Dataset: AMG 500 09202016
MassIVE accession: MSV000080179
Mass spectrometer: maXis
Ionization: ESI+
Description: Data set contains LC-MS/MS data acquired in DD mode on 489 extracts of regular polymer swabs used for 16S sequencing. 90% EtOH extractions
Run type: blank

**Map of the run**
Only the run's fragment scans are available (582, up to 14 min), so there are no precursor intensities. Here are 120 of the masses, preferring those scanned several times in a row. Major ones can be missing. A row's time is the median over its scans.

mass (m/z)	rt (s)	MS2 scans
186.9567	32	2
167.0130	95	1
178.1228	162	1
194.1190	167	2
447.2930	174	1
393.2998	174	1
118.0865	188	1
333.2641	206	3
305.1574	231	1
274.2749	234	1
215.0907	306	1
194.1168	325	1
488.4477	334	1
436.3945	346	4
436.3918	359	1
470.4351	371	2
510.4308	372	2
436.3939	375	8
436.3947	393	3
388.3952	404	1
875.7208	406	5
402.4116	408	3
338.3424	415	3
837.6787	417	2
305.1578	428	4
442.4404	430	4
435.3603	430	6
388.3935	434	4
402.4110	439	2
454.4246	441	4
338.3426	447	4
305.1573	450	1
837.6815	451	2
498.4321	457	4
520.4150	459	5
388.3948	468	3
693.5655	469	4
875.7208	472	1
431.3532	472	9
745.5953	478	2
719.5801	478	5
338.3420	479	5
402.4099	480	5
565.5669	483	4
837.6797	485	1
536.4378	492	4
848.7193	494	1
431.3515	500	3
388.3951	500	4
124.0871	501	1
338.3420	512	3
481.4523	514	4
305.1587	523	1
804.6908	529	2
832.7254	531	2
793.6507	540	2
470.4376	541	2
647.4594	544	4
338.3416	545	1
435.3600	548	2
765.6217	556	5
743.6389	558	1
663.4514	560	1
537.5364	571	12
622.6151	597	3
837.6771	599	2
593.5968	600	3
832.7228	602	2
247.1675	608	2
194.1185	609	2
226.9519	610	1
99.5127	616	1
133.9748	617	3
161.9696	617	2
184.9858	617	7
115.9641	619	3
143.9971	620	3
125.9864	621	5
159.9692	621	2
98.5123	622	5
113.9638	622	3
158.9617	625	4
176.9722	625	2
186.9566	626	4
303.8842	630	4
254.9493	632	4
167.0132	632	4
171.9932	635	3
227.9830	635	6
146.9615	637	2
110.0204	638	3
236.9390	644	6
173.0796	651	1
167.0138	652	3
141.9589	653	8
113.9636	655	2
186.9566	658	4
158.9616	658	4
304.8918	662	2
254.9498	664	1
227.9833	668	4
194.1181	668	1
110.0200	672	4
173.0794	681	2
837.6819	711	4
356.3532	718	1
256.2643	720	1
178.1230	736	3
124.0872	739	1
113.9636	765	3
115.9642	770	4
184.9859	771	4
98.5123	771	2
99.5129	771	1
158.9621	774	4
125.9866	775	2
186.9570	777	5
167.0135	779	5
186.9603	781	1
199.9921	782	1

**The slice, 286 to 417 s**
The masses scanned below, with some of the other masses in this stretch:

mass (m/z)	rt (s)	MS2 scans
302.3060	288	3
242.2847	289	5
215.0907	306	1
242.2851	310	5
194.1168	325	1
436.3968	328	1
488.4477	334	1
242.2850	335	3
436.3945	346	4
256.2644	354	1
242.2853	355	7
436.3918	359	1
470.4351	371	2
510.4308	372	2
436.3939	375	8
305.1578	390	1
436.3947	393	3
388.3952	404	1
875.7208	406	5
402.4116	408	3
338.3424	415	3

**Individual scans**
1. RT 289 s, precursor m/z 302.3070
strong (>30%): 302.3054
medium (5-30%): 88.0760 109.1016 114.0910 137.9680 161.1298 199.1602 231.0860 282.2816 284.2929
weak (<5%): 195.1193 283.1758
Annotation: Ion formula probably C18H40NO2+. A better scan would help confirm this.

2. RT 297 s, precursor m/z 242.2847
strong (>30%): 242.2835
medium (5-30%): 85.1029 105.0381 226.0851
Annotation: Ion formula C16H36N+; adduct and structure open.

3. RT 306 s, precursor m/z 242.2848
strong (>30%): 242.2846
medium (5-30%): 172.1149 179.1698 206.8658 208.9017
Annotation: Ion formula probably C16H36N+.

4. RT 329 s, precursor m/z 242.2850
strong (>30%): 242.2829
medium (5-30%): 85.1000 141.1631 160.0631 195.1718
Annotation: Ion formula C16H36N+; adduct and structure open. Estimated probability 1.00.
Peak assignments: 85.1000 = C6H13+; 141.1631 = C10H21+; 242.2829 = precursor

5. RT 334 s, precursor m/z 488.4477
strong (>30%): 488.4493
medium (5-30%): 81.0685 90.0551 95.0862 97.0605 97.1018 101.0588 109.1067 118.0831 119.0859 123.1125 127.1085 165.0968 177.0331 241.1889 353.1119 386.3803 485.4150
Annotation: Unassigned.

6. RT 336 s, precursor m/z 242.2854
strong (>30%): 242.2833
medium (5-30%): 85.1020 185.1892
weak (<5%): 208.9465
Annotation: Ion formula probably C16H36N+. Estimated probability 0.89.
Peak assignments: 85.1020 = C6H13+; 242.2833 = precursor

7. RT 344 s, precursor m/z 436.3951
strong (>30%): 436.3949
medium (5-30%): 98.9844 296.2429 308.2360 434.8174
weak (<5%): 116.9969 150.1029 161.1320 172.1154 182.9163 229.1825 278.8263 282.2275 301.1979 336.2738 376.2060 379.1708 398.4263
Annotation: No confident match or formula.

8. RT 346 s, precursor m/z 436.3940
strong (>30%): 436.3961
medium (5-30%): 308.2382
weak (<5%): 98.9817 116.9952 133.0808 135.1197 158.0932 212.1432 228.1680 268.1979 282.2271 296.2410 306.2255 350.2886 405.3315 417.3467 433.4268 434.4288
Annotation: No annotation.

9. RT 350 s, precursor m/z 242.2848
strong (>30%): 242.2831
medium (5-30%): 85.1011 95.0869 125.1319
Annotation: Ion formula C16H36N+; adduct and structure open. Estimated probability 1.00.
Peak assignments: 85.1011 = C6H13+; 125.1319 = C9H17+; 242.2831 = precursor

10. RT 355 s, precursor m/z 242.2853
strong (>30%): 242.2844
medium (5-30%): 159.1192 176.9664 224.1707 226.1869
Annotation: Ion formula probably C16H36N+. A better scan would help confirm this.

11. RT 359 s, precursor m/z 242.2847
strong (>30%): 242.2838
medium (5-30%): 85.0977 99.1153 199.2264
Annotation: Ion formula C16H36N+; adduct and structure open. A better scan would help confirm this.

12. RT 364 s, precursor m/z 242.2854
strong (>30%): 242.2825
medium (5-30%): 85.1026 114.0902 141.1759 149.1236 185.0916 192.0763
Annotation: Ion formula C16H36N+; adduct and structure open. A better scan would help confirm this.

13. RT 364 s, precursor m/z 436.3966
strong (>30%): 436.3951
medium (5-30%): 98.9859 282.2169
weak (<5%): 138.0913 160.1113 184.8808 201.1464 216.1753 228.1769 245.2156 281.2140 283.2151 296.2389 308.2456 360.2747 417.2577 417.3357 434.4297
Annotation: No annotation.

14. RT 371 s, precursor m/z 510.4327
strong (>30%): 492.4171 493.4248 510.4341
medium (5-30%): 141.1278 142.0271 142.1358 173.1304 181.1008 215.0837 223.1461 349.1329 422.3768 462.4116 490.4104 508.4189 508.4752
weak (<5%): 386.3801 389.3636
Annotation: No annotation.

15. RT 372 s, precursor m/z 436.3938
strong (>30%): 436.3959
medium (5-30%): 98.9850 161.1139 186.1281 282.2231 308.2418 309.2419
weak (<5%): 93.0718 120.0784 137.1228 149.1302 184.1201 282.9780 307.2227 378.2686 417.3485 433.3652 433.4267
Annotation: Ion formula probably C31H50N+. This ion alone may not settle the call.

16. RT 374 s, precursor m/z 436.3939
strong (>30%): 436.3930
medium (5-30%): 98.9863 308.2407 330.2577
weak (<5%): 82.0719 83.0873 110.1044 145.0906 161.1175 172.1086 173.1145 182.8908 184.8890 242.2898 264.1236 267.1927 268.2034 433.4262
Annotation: Unknown.

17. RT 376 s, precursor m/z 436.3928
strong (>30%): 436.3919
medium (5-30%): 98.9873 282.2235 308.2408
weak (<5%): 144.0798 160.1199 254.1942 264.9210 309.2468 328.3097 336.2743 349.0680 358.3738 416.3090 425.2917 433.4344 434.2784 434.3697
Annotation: Not annotated.

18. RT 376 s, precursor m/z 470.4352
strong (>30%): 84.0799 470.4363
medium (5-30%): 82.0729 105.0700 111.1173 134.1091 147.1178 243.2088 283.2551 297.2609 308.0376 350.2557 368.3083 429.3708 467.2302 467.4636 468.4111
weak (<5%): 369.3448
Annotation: Formula candidates: C32H56NO+ 0.30.

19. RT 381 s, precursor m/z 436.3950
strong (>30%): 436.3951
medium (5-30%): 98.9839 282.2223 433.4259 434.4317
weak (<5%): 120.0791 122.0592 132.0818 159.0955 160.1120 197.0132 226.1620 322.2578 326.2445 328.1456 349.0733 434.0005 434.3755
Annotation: No annotation.

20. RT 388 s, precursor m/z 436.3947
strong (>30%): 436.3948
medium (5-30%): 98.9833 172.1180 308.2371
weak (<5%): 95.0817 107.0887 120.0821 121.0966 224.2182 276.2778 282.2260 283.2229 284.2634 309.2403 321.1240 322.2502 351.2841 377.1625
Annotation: No confident match or formula.

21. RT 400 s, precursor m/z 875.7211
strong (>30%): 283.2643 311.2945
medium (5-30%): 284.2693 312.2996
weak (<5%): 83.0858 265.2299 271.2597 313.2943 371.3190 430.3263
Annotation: Tentatively CCCCCCCCCCCCCCCCCC(=O)OCCOCCOCCOCCOCCOCCOCCOCCOC(=O)CCCCCCCCCCCCCCC or a related isomer (C50H98O11, [M+H]+). Estimated probability 0.51.
Peak assignments: 283.2643 = C18H35O2+; 311.2945 = C20H39O2+
Ranked candidates for C50H98O11 [M+H]+: CCCCCCCCCCCCCCCCCC(=O)OCCOCCOCCOCCOCCOCCOCCOCCOC(=O)CCCCCCCCCCCCCCC, p=0.40; other, p=0.60

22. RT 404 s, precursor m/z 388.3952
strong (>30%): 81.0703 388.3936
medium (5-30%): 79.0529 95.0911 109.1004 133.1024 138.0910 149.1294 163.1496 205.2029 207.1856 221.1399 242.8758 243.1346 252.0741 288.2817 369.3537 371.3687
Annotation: Precursor loses NH3 to 371.3687.

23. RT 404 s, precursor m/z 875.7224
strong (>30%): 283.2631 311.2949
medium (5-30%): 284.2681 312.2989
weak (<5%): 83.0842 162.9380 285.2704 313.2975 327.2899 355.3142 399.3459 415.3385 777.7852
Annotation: Tentatively CCCCCCCCCCCCCCCCCC(=O)OCCOCCOCCOCCOCCOCCOCCOCCOC(=O)CCCCCCCCCCCCCCC or a related isomer (C50H98O11, [M+H]+). Estimated probability 0.51.
Peak assignments: 283.2631 = C18H35O2+; 311.2949 = C20H39O2+
Ranked candidates for C50H98O11 [M+H]+: CCCCCCCCCCCCCCCCCC(=O)OCCOCCOCCOCCOCCOCCOCCOCCOC(=O)CCCCCCCCCCCCCCC, p=0.40; other, p=0.60

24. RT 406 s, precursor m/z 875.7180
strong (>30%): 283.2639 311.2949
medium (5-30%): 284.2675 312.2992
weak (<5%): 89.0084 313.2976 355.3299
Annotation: Tentatively CCCCCCCCCCCCCCCCCC(=O)OCCOCCOCCOCCOCCOCCOCCOCCOC(=O)CCCCCCCCCCCCCCC or a related isomer (C50H98O11, [M+H]+). Estimated probability 0.51.
Peak assignments: 283.2639 = C18H35O2+; 311.2949 = C20H39O2+
Ranked candidates for C50H98O11 [M+H]+: CCCCCCCCCCCCCCCCCC(=O)OCCOCCOCCOCCOCCOCCOCCOCCOC(=O)CCCCCCCCCCCCCCC, p=0.40; other, p=0.60

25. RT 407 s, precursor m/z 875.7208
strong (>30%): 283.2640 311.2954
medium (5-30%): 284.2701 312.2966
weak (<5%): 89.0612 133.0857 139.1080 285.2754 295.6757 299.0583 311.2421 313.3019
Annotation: Tentatively CCCCCCCCCCCCCCCCCC(=O)OCCOCCOCCOCCOCCOCCOCCOCCOC(=O)CCCCCCCCCCCCCCC or a related isomer (C50H98O11, [M+H]+). Estimated probability 0.51.
Peak assignments: 283.2640 = C18H35O2+; 311.2954 = C20H39O2+
Ranked candidates for C50H98O11 [M+H]+: CCCCCCCCCCCCCCCCCC(=O)OCCOCCOCCOCCOCCOCCOCCOCCOC(=O)CCCCCCCCCCCCCCC, p=0.40; other, p=0.60

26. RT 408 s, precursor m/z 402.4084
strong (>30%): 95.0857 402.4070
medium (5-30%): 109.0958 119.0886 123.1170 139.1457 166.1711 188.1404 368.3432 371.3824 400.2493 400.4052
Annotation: Ion formula probably C28H52N+.

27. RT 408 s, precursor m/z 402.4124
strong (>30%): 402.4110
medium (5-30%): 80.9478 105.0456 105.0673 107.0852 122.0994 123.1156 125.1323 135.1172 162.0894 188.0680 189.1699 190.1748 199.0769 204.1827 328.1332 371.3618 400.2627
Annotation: Not annotated.

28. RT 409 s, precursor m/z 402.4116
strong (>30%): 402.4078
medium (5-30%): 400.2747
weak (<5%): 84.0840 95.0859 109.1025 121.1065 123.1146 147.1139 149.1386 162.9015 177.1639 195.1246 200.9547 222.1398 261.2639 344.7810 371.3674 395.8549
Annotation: Precursor loses CH5N to 371.3674.

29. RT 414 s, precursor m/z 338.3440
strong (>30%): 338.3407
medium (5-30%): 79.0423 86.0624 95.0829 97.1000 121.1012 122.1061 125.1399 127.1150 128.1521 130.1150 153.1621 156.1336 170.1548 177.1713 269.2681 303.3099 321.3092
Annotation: Ion formula probably C22H44NO+. A better scan would help confirm this.

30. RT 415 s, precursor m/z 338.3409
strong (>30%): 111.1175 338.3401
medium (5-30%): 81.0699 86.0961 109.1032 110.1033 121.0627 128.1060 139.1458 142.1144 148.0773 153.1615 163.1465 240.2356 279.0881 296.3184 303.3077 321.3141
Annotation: Ion formula probably C22H44NO+.

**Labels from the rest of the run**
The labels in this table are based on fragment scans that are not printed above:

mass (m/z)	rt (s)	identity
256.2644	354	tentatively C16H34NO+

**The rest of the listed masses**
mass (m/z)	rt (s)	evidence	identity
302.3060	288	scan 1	tentatively C18H40NO2+
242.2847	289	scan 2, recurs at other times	probably C16H36N+ (perhaps background, or a peak's tail)
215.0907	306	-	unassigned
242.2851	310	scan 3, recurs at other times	tentatively C16H36N+ (perhaps background, or a peak's tail)
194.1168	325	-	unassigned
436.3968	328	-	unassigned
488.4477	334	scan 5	unassigned
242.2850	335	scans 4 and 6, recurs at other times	C16H36N+ (perhaps background, or a peak's tail)
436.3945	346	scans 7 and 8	unassigned
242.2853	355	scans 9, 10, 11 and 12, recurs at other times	C16H36N+ (perhaps background, or a peak's tail)
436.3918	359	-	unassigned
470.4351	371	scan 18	unassigned
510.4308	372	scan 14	unassigned
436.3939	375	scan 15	tentatively C31H50N+
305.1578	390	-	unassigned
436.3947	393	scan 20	unassigned
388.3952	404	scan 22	unassigned
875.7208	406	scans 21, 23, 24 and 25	tentatively CCCCCCCCCCCCCCCCCC(=O)OCCOCCOCCOCCOCCOCCOCCOCCOC(=O)CCCCCCCCCCCCCCC or an isomer, C50H98O11 [M+H]+, usually a lab contaminant
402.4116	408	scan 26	tentatively C28H52N+
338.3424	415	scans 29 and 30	tentatively C22H44NO+